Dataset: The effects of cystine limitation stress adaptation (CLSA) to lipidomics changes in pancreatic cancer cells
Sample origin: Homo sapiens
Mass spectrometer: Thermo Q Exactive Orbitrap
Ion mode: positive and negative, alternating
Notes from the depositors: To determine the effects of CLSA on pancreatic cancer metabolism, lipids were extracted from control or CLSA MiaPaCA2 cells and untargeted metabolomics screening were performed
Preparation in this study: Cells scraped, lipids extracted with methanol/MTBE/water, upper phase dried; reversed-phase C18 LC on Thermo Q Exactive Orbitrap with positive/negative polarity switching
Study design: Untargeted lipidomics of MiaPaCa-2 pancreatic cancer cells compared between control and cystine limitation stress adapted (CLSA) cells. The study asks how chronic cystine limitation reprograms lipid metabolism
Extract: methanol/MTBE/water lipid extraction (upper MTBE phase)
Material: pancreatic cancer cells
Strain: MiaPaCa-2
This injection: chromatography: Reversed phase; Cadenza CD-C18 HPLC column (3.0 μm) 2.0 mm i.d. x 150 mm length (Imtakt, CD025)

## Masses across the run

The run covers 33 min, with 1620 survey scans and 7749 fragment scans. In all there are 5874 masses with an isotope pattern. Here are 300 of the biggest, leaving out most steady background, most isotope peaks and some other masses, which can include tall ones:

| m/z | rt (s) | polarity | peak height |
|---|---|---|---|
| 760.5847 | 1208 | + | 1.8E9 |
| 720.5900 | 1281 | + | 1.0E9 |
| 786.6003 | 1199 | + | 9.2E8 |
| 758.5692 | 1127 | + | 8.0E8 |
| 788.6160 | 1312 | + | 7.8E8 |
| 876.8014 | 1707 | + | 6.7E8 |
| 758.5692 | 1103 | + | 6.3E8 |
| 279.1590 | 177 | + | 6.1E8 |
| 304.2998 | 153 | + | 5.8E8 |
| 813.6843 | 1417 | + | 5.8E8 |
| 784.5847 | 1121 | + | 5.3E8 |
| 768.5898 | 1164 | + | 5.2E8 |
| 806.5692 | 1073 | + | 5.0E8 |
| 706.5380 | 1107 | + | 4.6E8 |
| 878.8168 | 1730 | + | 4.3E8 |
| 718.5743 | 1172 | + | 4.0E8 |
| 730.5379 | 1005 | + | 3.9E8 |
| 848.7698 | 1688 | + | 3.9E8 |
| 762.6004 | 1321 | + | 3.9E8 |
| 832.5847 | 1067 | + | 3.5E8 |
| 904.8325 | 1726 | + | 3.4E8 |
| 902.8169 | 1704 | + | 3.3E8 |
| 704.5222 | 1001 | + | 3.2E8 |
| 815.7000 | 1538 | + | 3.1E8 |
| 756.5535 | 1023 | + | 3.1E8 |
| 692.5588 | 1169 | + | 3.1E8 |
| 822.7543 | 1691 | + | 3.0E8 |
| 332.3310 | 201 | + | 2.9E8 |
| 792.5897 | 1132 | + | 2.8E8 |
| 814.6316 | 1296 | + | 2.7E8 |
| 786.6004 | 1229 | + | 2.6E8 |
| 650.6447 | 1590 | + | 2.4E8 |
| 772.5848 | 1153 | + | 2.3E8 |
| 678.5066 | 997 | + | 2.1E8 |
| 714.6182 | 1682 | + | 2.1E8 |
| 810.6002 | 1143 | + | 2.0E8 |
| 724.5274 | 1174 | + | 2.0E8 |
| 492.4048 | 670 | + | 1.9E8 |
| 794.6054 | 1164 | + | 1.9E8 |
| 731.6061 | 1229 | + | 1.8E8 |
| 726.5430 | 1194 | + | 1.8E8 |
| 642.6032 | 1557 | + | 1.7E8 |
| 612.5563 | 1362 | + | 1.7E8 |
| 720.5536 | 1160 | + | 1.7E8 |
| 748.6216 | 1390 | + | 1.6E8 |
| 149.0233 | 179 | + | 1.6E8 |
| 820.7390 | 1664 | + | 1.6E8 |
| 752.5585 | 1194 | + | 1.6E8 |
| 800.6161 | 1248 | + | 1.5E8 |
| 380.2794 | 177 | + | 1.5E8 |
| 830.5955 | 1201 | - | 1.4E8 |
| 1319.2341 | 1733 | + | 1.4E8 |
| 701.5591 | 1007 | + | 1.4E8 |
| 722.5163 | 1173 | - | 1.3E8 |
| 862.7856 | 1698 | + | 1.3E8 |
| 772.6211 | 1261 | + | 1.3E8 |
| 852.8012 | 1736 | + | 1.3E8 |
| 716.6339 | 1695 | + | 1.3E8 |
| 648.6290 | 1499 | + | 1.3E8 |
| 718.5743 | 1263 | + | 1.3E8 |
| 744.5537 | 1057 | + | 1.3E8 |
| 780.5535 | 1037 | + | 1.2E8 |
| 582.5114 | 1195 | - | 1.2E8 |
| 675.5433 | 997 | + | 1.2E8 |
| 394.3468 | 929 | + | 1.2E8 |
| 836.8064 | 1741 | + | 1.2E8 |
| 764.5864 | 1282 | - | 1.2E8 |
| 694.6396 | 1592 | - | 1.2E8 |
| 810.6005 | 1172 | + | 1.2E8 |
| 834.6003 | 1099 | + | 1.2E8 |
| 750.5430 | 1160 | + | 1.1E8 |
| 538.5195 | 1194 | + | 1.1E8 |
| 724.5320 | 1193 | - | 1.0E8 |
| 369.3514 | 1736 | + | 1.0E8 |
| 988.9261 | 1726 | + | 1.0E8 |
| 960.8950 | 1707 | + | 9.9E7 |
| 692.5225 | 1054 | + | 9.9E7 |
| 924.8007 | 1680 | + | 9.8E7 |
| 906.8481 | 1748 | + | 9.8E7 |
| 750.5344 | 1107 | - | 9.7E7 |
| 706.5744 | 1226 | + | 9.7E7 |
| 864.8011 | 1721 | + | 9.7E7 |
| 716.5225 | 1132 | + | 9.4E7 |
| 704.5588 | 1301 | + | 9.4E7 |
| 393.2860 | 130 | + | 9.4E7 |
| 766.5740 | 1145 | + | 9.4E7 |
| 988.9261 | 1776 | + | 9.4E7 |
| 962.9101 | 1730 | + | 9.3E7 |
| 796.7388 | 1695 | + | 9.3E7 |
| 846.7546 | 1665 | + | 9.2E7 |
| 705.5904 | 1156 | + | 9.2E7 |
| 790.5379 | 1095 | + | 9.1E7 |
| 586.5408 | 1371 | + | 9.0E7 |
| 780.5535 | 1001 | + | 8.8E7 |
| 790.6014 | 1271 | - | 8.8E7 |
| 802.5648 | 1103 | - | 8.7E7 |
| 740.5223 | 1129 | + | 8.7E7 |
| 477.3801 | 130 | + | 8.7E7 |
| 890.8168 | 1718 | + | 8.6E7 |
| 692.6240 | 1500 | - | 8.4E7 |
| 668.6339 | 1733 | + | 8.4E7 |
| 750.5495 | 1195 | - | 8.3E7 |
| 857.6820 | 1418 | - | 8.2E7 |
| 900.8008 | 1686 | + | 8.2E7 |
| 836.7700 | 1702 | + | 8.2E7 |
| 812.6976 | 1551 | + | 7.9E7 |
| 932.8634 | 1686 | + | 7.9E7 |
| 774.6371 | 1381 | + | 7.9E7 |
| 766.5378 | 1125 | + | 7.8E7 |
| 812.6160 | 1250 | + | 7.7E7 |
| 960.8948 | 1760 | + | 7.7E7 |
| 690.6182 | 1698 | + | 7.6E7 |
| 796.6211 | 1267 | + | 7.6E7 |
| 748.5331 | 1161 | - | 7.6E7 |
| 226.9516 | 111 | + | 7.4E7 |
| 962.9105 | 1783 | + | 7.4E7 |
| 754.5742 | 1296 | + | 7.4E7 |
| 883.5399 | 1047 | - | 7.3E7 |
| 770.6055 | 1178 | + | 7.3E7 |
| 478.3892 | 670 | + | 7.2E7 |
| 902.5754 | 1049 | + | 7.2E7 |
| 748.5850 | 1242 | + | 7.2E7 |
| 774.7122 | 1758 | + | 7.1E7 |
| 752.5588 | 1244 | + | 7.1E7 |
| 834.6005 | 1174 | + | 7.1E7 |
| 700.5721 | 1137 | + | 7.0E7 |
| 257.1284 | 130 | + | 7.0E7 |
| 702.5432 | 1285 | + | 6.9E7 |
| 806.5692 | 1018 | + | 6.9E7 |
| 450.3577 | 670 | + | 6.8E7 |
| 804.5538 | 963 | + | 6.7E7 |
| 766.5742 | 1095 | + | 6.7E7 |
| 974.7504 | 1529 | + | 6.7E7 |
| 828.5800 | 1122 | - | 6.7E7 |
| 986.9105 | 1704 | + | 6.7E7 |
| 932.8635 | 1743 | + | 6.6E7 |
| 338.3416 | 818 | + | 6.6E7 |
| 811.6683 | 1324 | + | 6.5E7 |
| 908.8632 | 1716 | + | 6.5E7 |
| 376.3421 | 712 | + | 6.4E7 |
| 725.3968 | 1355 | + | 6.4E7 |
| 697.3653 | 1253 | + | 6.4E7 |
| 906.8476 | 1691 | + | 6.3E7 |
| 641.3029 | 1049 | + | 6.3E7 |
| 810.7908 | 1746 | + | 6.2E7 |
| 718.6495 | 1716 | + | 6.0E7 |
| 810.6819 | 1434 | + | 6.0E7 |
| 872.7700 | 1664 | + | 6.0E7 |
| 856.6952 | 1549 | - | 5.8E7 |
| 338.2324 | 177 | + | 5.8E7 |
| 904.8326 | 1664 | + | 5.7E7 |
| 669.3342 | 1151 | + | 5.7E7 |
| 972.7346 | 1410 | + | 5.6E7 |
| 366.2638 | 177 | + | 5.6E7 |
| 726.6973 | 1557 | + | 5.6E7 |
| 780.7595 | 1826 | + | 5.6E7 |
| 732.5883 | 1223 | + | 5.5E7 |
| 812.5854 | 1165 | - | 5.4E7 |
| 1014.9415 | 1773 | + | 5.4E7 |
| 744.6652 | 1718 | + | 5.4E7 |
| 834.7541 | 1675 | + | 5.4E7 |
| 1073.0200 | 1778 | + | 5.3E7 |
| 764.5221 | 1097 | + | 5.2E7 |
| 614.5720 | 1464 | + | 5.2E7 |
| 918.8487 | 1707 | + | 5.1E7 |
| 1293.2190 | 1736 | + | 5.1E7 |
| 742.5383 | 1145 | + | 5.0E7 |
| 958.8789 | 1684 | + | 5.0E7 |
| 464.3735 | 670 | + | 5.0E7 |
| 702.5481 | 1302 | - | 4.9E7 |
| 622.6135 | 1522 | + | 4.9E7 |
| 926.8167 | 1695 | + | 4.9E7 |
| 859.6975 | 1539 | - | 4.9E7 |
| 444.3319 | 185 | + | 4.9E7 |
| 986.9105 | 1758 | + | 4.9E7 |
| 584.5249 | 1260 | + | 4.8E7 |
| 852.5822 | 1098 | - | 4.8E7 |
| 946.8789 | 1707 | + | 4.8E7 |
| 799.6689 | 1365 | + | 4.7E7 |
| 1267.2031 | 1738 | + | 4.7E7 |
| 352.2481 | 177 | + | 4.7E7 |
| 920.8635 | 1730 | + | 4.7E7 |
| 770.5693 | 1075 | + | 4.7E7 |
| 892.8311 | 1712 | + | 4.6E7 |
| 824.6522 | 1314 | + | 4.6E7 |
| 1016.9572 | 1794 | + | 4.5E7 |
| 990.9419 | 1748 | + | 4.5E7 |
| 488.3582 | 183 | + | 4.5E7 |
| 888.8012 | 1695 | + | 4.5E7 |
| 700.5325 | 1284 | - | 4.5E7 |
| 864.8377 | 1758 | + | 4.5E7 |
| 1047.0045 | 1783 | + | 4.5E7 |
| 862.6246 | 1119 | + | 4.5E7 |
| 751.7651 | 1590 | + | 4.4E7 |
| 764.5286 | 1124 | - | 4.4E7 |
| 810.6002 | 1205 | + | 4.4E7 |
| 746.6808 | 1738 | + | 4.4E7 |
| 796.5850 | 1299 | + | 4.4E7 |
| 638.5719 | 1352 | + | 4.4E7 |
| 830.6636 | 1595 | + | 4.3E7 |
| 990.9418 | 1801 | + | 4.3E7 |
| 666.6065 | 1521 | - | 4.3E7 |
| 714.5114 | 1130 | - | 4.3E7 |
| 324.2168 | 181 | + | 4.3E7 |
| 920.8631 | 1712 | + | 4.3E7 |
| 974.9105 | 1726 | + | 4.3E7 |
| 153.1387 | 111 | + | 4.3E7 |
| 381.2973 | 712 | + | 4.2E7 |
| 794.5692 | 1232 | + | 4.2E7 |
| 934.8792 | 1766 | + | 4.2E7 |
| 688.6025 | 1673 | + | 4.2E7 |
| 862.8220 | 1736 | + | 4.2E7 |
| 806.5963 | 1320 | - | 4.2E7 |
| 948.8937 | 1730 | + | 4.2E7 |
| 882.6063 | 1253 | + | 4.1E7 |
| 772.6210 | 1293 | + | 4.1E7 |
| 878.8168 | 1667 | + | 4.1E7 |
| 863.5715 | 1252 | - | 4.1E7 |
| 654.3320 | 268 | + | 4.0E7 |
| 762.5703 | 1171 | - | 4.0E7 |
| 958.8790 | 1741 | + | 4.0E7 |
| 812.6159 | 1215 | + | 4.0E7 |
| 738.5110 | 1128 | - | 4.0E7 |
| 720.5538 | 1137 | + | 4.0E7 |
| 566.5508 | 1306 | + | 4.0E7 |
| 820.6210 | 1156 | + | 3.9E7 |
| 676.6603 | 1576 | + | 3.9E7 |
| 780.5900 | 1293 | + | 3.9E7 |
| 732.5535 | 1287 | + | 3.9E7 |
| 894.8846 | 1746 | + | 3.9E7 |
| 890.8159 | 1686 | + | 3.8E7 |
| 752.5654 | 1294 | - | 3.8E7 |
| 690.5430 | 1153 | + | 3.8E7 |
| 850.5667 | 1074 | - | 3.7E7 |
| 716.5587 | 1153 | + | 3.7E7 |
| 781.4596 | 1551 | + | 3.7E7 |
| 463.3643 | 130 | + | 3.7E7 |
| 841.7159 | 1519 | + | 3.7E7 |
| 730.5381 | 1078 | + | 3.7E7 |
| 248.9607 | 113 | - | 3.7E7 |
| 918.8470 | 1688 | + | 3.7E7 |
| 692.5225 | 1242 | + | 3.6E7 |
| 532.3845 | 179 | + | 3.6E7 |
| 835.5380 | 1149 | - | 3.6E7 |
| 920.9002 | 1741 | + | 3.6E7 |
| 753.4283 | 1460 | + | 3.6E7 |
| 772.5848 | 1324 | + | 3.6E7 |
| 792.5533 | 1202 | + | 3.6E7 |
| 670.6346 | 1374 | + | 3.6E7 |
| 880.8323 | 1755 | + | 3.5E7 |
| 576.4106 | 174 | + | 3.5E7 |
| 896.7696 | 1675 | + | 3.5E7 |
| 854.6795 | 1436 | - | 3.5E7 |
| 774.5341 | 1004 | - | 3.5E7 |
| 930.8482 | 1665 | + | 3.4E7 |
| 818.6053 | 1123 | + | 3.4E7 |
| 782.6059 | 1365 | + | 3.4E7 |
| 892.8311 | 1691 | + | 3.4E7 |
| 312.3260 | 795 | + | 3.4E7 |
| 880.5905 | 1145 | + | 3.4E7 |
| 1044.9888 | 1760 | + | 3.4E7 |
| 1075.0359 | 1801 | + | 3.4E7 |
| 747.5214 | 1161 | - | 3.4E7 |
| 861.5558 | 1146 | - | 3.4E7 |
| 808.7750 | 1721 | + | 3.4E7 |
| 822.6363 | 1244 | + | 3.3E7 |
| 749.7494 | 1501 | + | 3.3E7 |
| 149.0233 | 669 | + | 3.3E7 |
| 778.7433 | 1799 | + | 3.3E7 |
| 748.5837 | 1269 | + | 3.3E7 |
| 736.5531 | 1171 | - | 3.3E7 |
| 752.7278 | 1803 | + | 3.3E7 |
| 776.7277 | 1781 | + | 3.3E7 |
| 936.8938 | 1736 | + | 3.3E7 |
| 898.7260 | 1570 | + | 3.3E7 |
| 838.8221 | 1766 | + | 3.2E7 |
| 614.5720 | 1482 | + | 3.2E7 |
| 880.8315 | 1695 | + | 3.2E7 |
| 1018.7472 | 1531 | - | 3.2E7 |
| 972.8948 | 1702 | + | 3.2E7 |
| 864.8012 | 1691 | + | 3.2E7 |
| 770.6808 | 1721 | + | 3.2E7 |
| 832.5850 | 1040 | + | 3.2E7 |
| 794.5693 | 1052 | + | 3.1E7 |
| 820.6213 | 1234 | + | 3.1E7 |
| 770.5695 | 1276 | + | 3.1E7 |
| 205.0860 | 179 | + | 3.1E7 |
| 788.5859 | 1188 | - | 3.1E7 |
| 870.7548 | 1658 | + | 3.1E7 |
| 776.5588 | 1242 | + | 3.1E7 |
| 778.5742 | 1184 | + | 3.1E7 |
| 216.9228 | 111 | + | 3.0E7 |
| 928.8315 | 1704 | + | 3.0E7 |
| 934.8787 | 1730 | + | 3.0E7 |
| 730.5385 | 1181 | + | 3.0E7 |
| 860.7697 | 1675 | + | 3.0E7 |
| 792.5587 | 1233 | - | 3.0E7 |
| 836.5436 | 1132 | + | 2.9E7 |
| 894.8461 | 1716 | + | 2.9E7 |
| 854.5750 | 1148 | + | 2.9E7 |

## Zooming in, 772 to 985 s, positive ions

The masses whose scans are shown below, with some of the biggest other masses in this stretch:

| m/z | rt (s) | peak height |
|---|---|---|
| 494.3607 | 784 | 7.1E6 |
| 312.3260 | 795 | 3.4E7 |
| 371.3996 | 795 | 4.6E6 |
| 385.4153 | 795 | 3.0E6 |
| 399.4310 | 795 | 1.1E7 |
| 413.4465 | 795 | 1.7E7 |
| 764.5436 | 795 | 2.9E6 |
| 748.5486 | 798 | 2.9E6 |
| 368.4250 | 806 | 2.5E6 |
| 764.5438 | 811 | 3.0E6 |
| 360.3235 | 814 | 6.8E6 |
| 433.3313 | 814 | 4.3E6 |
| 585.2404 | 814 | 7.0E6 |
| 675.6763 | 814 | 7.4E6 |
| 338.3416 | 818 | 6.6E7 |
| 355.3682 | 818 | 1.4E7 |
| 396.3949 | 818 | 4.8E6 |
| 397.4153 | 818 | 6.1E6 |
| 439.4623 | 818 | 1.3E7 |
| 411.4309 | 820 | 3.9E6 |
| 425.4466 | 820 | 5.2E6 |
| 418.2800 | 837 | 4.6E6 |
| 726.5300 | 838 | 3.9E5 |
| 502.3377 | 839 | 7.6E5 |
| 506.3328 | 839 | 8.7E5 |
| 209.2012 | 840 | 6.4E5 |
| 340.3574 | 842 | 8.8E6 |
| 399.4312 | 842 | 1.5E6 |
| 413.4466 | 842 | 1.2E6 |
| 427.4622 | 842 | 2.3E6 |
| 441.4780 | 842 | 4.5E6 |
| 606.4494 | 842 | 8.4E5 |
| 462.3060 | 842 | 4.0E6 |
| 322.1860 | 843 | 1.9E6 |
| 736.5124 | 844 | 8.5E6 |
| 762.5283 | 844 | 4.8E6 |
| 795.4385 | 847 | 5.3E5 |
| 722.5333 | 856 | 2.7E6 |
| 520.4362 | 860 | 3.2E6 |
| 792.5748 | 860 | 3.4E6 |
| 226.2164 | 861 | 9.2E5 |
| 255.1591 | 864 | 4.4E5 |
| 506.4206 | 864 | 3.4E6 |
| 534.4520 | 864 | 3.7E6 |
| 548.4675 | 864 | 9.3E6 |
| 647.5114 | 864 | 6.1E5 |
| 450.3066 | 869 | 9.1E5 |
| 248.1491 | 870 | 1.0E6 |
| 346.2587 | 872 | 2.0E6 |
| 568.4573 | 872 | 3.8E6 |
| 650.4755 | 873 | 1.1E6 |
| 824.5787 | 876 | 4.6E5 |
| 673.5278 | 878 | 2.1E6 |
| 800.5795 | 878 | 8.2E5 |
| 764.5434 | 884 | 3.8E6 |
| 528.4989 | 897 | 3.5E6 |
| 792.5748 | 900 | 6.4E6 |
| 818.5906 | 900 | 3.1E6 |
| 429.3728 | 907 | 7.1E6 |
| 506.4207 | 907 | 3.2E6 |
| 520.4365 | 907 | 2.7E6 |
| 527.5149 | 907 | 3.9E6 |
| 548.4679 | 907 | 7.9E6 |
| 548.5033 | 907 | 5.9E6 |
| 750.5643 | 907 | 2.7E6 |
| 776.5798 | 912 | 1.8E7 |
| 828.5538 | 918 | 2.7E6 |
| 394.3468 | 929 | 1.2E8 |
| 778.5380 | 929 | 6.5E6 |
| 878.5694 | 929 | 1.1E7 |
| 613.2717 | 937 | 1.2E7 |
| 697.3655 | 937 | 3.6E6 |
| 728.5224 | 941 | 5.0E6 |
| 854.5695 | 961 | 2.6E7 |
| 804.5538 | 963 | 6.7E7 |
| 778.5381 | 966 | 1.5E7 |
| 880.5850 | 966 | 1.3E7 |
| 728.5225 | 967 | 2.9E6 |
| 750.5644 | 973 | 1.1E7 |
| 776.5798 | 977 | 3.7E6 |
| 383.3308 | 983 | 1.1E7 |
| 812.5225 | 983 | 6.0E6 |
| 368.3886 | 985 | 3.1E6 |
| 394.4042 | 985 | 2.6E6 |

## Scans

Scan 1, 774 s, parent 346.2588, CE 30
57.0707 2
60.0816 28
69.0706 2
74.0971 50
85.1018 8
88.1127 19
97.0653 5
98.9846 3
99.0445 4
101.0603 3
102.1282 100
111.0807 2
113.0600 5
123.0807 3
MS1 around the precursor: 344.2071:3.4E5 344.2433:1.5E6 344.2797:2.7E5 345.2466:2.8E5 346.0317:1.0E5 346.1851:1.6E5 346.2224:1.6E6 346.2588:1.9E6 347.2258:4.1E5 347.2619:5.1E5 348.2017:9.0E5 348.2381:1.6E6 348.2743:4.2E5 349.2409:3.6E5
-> Ion formula probably C18H36NO5+. (p = 0.80).
Peak assignments: 60.0816 C3H10N+; 74.0971 C4H12N+; 85.1018 C6H13+; 88.1127 C5H14N+; 97.0653 C6H9O+; 102.1282 C6H16N+; 113.0600 C6H9O2+

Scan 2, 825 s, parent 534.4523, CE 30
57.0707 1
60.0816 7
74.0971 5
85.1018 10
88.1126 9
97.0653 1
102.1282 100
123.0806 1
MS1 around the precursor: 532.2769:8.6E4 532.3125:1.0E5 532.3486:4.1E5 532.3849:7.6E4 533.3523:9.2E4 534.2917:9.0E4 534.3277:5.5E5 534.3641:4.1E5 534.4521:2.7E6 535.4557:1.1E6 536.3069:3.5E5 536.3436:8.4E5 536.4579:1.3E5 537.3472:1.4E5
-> Formula only (level 4): ion C33H60NO4+; adduct uncertain.
Peak assignments: 60.0816 C3H10N+; 74.0971 C4H12N+; 85.1018 C6H13+; 88.1126 C5H14N+; 102.1282 C6H16N+

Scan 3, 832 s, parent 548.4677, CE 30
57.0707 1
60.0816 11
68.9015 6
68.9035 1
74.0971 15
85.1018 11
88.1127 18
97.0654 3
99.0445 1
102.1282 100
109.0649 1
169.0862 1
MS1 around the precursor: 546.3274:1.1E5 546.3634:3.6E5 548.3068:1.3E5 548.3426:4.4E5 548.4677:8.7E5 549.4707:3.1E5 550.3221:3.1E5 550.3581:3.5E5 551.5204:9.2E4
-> Formula only (level 4): ion C34H62NO4+; adduct uncertain.
Peak assignments: 85.1018 C6H13+

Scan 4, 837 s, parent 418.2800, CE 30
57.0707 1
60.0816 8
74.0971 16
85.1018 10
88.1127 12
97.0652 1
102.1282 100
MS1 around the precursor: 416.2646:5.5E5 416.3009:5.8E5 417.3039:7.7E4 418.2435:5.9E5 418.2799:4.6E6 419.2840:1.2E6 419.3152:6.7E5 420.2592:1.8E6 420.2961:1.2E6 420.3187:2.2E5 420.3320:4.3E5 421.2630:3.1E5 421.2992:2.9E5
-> Ranked ion formulas (unconfirmed): C21H40NO7+ 0.89. If C21H40NO7+: assigned ions: 102.1282 C6H16N+, 88.1127 C5H14N+, 85.1018 C6H13+, 74.0971 C4H12N+, 60.0816 C3H10N+. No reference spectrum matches.

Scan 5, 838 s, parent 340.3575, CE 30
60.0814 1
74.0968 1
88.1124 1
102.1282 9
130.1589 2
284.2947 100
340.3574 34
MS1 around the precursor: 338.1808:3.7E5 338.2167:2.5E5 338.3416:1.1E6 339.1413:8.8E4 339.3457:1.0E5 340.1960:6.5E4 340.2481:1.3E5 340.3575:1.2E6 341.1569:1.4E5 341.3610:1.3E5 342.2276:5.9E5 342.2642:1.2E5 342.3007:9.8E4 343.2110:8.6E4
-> Composition C22H46NO+; not identified further. (p = 0.98).
Peak assignments: 102.1282 C6H16N+; 284.2947 C18H38NO+ loss of C4H8; 340.3574 precursor

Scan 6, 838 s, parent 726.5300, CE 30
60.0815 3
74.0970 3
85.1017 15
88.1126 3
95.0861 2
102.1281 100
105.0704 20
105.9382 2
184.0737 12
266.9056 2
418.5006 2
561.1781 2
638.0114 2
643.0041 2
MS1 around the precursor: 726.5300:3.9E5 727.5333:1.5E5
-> Ranked ion formulas (unconfirmed): C44H72NO7+ 0.81. If right, neutral C44H71NO7, [M+H]+. If C44H72NO7+: assigned ions: 105.0704 C8H9+, 102.1281 C6H16N+, 85.1017 C6H13+. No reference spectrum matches.

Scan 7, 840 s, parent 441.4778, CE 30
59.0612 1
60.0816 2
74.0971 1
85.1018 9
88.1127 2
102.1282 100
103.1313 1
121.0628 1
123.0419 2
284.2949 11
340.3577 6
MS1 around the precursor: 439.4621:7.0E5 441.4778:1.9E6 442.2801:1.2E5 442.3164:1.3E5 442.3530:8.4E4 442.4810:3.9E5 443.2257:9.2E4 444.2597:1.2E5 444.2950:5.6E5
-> Ranked ion formulas (unconfirmed): C28H61N2O+ 0.79. If right, neutral C28H60N2O, [M+H]+. If C28H61N2O+: fragment formulas: 340.3577 C22H46NO+, 284.2949 C18H38NO+, 102.1282 C6H16N+, 85.1018 C6H13+. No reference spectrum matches.

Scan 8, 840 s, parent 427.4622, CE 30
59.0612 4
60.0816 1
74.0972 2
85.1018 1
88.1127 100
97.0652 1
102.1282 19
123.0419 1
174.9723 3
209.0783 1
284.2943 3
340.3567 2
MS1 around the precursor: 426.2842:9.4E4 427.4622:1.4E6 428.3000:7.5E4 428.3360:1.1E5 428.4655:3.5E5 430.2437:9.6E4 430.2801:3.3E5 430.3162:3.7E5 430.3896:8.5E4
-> Ranked ion formulas (unconfirmed): C27H59N2O+ 0.82. If right, neutral C27H58N2O, [M+H]+. If C27H59N2O+: peaks explained: 102.1282 C6H16N+, 88.1127 C5H14N+. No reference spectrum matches.

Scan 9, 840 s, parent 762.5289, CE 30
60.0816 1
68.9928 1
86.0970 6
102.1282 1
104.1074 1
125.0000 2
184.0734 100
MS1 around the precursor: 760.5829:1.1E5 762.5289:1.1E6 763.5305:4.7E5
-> Likely formula C40H76NO10P ([M+H]+, ion C40H77NO10P+). (p = 0.96). Likely class: Glycerophospholipids.
Peak assignments: 86.0970 C5H12N+; 184.0734 C5H15NO4P+

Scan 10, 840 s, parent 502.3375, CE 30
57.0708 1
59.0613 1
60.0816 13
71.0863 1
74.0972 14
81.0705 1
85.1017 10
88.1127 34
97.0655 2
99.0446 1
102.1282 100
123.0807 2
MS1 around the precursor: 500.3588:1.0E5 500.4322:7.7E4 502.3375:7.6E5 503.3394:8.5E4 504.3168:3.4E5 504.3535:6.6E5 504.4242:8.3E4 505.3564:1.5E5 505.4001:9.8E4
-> Ranked ion formulas (unconfirmed): C26H48NO8+ 0.86. If C26H48NO8+: fragments: 102.1282 C6H16N+, 88.1127 C5H14N+, 85.1017 C6H13+, 74.0972 C4H12N+, 60.0816 C3H10N+. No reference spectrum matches.

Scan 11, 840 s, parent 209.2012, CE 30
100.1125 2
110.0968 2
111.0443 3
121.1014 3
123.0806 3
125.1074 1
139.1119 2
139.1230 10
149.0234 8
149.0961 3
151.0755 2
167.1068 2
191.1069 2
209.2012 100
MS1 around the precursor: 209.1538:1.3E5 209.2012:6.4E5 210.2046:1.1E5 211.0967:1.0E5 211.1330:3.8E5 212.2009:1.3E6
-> Ion formula probably C13H25N2+. The call may need more than this one scan.

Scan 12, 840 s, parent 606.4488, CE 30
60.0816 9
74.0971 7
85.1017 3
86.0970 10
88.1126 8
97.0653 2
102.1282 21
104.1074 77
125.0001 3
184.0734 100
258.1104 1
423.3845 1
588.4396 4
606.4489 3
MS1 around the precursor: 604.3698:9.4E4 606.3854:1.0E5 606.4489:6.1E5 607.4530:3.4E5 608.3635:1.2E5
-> LPC 24:1, C32H64NO7P, [M+H]+; lysophosphatidylcholine by its class-specific fragments. Double-bond position and branching are not determined.
Peak assignments: 60.0816 C3H10N+; 74.0971 C4H12N+; 86.0970 C5H12N+; 88.1126 C5H14N+; 102.1282 C6H16N+; 104.1074 C5H14NO+; 184.0734 C5H15NO4P+; 588.4396 C32H63NO6P+ loss of H2O; 606.4489 precursor

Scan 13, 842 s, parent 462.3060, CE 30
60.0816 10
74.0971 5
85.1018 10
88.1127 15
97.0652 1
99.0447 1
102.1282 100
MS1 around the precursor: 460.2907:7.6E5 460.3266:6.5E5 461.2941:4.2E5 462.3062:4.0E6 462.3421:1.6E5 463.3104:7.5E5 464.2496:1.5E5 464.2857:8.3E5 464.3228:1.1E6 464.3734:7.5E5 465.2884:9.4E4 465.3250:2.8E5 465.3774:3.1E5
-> By mass alone: 102.1282 C6H16N+, 88.1127 C5H14N+, 85.1018 C6H13+, 74.0971 C4H12N+. Ranked ion formulas (unconfirmed): C23H44NO8+ 0.85. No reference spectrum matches.

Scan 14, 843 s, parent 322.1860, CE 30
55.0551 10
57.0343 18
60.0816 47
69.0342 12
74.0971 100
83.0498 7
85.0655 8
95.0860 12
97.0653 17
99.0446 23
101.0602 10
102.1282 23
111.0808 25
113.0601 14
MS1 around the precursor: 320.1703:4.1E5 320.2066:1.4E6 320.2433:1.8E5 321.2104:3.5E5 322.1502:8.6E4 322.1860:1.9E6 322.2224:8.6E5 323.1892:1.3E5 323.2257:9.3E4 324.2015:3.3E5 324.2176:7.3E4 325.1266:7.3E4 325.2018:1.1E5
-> Ion formula probably C14H28NO7+. (p = 0.76).
Peak assignments: 55.0551 C4H7+; 57.0343 C3H5O+; 69.0342 C4H5O+; 83.0498 C5H7O+; 85.0655 C5H9O+; 95.0860 C7H11+; 97.0653 C6H9O+; 99.0446 C5H7O2+; 101.0602 C5H9O2+; 111.0808 C7H11O+; 113.0601 C6H9O2+

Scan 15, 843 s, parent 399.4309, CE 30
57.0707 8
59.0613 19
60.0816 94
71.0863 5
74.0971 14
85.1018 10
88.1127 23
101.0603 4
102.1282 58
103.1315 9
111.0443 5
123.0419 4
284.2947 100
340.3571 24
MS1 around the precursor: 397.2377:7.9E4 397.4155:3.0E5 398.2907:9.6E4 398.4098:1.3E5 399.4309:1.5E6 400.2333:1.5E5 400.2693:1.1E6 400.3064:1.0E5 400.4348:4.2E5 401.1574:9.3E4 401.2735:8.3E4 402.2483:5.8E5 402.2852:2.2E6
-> Mass differences fit C3H9N to 340.3571. By mass alone: 102.1282 C6H16N+, 88.1127 C5H14N+, 85.1018 C6H13+, 74.0971 C4H12N+. No confident formula. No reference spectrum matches.

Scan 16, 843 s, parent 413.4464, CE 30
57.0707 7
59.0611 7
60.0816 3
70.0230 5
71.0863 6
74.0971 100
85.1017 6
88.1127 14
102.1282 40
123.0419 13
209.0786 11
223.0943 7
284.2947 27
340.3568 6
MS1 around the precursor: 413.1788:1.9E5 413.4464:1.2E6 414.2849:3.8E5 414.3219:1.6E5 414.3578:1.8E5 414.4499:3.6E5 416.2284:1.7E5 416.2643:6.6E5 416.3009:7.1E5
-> Ranked ion formulas (unconfirmed): C26H57N2O+ 0.81. If right, neutral C26H56N2O, [M+H]+. If C26H57N2O+: fragments: 340.3568 C22H46NO+, 284.2947 C18H38NO+, 102.1282 C6H16N+, 88.1127 C5H14N+, 85.1017 C6H13+, 74.0971 C4H12N+, 71.0863 C5H11+, 59.0611 C2H7N2+, 57.0707 C4H9+. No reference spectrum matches.

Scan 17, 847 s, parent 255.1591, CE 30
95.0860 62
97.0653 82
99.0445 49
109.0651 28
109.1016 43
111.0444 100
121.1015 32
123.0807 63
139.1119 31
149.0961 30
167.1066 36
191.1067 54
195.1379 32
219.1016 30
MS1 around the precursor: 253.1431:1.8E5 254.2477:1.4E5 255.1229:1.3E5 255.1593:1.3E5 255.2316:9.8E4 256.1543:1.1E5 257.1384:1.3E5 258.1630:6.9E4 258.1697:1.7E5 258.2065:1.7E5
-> Likely formula C14H22O4 ([M+H]+, ion C14H23O4+). (p = 0.78) The spectrum may be mixed.
Peak assignments: 95.0860 C7H11+; 97.0653 C6H9O+; 99.0445 C5H7O2+; 109.0651 C7H9O+; 109.1016 C8H13+; 111.0444 C6H7O2+; 121.1015 C9H13+; 123.0807 C8H11O+; 139.1119 C9H15O+; 149.0961 C10H13O+; 167.1066 C10H15O2+ loss of C4H8O2; 191.1067 C12H15O2+; 195.1379 C12H19O2+ loss of C2H4O2

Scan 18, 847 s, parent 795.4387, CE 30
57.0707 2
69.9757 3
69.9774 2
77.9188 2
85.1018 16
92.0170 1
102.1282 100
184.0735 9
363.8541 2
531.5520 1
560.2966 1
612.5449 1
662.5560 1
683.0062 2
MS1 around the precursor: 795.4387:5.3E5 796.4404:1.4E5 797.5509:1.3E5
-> By mass alone: 102.1282 C6H16N+, 85.1018 C6H13+. No confident formula. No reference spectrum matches.

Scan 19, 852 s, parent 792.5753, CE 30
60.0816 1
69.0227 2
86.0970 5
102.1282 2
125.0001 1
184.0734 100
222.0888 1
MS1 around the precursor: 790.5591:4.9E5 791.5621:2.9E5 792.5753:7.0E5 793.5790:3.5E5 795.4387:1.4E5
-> Lipid PC 34:1;O2 (C42H82NO10P, [M+H]+); chains and positions are not fixed. (p = 0.92).
Peak assignments: 86.0970 C5H12N+; 184.0734 C5H15NO4P+

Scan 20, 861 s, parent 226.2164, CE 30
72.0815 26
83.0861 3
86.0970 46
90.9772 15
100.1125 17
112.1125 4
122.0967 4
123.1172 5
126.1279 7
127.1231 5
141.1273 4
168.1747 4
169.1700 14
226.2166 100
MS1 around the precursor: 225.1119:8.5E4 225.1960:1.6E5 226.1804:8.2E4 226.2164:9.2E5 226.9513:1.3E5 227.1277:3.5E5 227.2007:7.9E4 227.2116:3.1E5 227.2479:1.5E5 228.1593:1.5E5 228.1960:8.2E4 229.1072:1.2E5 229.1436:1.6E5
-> Composition C14H28NO+; not identified further. (p = 0.99).
Peak assignments: 72.0815 C4H10N+; 83.0861 C6H11+; 86.0970 C5H12N+; 100.1125 C6H14N+; 112.1125 C7H14N+; 122.0967 C8H12N+; 123.1172 C9H15+; 126.1279 C8H16N+; 141.1273 C9H17O+ loss of C5H11N; 168.1747 C11H22N+ loss of C3H6O; 226.2166 precursor

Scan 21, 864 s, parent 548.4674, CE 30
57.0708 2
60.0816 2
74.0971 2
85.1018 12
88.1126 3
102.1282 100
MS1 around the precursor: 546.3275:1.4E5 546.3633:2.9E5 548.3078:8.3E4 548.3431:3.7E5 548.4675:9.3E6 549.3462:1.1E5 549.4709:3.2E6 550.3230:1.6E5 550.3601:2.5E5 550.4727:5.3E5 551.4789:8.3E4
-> Formula only (level 4): ion C34H62NO4+; adduct uncertain.
Peak assignments: 85.1018 C6H13+

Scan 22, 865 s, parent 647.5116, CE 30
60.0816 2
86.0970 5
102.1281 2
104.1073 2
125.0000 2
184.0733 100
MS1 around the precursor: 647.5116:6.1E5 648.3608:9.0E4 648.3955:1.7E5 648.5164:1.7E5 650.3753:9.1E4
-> Lipid: SM 30:1;O2 (C35H71N2O6P, [M+H]+).
Peak assignments: 86.0970 C5H12N+; 184.0733 C5H15NO4P+

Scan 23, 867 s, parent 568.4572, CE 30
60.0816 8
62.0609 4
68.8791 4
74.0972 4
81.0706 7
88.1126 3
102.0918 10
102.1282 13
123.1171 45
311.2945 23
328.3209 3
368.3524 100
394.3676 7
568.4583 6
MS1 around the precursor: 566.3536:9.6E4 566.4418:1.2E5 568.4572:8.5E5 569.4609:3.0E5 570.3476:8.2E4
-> Composition C33H62NO6+; not identified further. (p = 0.99). Likely class: Fatty Acyls.
Peak assignments: 60.0816 C3H10N+; 62.0609 C2H8NO+; 74.0972 C4H12N+; 81.0706 C6H9+; 102.0918 C5H12NO+; 102.1282 C6H16N+; 123.1171 C9H15+; 311.2945 C20H39O2+; 368.3524 C23H46NO2+; 394.3676 C25H48NO2+; 568.4583 precursor

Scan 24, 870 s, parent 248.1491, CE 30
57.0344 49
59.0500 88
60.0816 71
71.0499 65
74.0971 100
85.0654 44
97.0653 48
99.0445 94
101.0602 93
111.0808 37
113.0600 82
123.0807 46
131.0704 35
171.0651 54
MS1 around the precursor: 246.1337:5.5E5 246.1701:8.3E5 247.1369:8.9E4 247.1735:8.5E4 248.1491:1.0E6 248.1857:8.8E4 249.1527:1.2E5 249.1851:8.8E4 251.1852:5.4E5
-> Ion formula probably C11H22NO5+. (p = 0.87).
Peak assignments: 57.0344 C3H5O+; 59.0500 C3H7O+; 71.0499 C4H7O+; 85.0654 C5H9O+; 97.0653 C6H9O+; 99.0445 C5H7O2+; 101.0602 C5H9O2+; 111.0808 C7H11O+; 113.0600 C6H9O2+; 123.0807 C8H11O+; 131.0704 C6H11O3+; 171.0651 C8H11O4+

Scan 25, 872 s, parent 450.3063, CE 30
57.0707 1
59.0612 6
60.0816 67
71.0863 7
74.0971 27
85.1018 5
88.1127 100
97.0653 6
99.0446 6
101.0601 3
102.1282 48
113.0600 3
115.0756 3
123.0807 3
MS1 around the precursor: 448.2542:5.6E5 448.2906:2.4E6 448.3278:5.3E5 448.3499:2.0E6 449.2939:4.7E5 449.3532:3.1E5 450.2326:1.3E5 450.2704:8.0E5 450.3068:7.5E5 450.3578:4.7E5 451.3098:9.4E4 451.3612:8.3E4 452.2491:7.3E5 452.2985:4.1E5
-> By mass alone: 102.1282 C6H16N+, 99.0446 C5H7O2+, 97.0653 C6H9O+, 88.1127 C5H14N+, 85.1018 C6H13+, 74.0971 C4H12N+. No confident formula. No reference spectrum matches. The spectrum may be mixed.

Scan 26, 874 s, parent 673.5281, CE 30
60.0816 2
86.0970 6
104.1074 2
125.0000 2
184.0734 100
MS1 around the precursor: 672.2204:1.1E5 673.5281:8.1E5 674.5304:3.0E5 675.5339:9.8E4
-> sphingomyelin; SM 32:2;O2; C37H73N2O6P; [M+H]+.
Peak assignments: 86.0970 C5H12N+; 184.0734 C5H15NO4P+

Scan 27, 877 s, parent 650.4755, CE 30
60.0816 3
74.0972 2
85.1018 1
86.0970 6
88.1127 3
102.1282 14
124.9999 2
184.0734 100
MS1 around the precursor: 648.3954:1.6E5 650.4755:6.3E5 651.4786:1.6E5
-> PC 26:0, C34H68NO8P, [M+H]+; phosphatidylcholine by its class-specific fragments.
Peak assignments: 86.0970 C5H12N+; 102.1282 C6H16N+; 184.0734 C5H15NO4P+

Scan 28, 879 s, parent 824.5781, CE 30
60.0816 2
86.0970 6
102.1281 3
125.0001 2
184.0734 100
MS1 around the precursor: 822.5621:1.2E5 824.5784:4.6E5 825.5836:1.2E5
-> Lipid PC 38:5;O (C46H82NO9P, [M+H]+); chains and positions are not fixed. (p = 0.94).
Peak assignments: 86.0970 C5H12N+; 184.0734 C5H15NO4P+

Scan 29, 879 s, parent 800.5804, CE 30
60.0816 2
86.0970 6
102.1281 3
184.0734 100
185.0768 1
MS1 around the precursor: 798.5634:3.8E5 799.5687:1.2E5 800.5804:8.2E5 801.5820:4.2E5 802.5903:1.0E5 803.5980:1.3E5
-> Ion formula probably C44H83NO9P+. (p = 0.88). Likely class: Glycerophospholipids.
Peak assignments: 86.0970 C5H12N+; 184.0734 C5H15NO4P+

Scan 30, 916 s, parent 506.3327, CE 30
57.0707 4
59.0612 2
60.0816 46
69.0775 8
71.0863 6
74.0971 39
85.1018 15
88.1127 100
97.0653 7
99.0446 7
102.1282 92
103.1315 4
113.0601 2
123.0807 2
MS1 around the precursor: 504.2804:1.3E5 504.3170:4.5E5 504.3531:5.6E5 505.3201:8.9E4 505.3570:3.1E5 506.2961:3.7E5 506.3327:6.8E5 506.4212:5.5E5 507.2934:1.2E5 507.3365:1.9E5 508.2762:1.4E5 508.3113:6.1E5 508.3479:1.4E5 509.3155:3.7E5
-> By mass alone: 102.1282 C6H16N+, 99.0446 C5H7O2+, 97.0653 C6H9O+, 88.1127 C5H14N+, 85.1018 C6H13+, 74.0971 C4H12N+, 71.0863 C5H11+. No confident formula. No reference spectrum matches. The spectrum may be mixed.

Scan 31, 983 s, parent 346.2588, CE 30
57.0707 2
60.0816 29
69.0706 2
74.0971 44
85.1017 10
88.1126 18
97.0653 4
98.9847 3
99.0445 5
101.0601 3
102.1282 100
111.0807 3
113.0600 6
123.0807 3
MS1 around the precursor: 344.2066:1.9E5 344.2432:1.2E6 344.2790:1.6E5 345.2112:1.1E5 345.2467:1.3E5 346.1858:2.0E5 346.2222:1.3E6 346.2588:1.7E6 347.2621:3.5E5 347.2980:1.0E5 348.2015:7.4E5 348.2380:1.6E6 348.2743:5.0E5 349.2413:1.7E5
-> Ion formula probably C18H36NO5+. (p = 0.80).
Peak assignments: 60.0816 C3H10N+; 74.0971 C4H12N+; 85.1017 C6H13+; 88.1126 C5H14N+; 97.0653 C6H9O+; 99.0445 C5H7O2+; 102.1282 C6H16N+; 113.0600 C6H9O2+

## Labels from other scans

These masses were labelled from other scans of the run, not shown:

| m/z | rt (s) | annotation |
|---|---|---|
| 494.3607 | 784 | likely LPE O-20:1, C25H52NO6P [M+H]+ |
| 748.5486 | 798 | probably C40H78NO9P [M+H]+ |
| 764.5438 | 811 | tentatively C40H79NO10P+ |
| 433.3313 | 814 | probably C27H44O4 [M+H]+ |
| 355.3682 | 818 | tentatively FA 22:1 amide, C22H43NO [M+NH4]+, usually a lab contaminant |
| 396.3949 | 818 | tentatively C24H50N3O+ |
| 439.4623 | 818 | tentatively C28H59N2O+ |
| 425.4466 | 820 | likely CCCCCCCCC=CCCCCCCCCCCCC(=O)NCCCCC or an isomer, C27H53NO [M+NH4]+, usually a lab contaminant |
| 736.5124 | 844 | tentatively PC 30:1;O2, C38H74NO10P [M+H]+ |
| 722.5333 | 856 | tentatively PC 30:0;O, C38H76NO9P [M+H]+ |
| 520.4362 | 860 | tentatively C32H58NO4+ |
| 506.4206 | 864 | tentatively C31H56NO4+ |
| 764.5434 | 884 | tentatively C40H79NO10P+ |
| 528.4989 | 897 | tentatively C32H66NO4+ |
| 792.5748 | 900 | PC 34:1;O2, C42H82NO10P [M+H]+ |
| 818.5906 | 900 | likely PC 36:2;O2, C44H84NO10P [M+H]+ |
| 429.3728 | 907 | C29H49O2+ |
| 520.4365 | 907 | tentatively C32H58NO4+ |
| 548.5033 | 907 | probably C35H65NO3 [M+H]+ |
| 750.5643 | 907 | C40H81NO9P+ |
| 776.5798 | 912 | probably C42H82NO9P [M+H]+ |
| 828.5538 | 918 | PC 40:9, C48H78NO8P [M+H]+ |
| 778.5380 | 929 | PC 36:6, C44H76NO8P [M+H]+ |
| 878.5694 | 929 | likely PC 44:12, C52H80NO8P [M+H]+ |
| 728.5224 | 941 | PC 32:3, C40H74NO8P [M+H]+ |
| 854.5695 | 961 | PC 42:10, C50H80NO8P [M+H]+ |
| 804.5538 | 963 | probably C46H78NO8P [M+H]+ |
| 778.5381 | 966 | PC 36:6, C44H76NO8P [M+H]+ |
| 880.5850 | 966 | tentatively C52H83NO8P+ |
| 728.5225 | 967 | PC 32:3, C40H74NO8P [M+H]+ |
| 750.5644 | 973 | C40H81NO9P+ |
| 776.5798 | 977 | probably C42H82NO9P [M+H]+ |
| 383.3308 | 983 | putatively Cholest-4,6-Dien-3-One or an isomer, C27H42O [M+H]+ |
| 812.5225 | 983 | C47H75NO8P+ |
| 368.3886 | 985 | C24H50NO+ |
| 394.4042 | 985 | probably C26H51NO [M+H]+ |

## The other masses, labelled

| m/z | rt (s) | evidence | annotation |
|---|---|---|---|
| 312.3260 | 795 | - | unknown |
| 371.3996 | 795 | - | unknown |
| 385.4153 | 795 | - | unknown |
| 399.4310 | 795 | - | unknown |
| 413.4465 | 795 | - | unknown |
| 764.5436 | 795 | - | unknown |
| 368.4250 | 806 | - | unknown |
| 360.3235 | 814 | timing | probably [M+Na]+ of the molecule that gives 355.3682 (tentatively FA 22:1 amide), usually a lab contaminant |
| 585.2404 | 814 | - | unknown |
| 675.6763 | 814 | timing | probably [2M+H]+ of the molecule that gives 355.3682 (tentatively FA 22:1 amide), usually a lab contaminant |
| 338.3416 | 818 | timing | probably [M+H]+ of the molecule that gives 355.3682 (tentatively FA 22:1 amide), usually a lab contaminant |
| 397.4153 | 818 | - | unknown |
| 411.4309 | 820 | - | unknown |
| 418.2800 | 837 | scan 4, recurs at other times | unknown (perhaps background, or a peak's tail) |
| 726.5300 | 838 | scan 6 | unknown |
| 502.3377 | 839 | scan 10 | unknown |
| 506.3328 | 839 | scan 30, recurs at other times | unknown (perhaps background, or a peak's tail) |
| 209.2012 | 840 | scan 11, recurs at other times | tentatively C13H25N2+ (perhaps background, or a peak's tail) |
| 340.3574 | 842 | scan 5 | C22H46NO+ |
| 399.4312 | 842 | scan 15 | unknown |
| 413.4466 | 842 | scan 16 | unknown |
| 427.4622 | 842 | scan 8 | unknown |
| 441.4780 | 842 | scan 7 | unknown |
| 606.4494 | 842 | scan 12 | LPC 24:1, C32H64NO7P [M+H]+ |
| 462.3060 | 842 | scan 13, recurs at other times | unknown (perhaps background, or a peak's tail) |
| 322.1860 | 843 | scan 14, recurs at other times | tentatively C14H28NO7+ (perhaps background, or a peak's tail) |
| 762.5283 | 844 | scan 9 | probably C40H76NO10P [M+H]+ |
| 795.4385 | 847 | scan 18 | unknown |
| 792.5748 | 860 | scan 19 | PC 34:1;O2, C42H82NO10P [M+H]+ |
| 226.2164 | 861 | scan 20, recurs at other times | C14H28NO+ (perhaps background, or a peak's tail) |
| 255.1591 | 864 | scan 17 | probably C14H22O4 [M+H]+ (the spectrum may be mixed) |
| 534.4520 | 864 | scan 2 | C33H60NO4+ |
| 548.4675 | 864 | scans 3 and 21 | C34H62NO4+ |
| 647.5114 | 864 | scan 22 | SM 30:1;O2, C35H71N2O6P [M+H]+ |
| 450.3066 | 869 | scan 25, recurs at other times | unknown (perhaps background, or a peak's tail) |
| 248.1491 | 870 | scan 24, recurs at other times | tentatively C11H22NO5+ (perhaps background, or a peak's tail) |
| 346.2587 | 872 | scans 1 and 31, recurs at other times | tentatively C18H36NO5+ (perhaps background, or a peak's tail) |
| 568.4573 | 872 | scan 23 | C33H62NO6+ |
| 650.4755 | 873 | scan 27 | PC 26:0, C34H68NO8P [M+H]+ |
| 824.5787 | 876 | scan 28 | PC 38:5;O, C46H82NO9P [M+H]+ |
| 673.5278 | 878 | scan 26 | SM 32:2;O2, C37H73N2O6P [M+H]+ |
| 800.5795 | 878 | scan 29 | tentatively C44H83NO9P+ |
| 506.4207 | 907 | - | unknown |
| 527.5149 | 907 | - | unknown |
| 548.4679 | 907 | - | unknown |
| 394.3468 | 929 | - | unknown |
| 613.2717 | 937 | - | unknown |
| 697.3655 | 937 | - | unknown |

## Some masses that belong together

- At 818 s, 4 masses probably come from one molecule, tentatively FA 22:1 amide (C22H43NO), usually a lab contaminant: 355.3682 [M+NH4]+, 338.3416 [M+H]+, 360.3235 [M+Na]+ and 675.6763 [2M+H]+.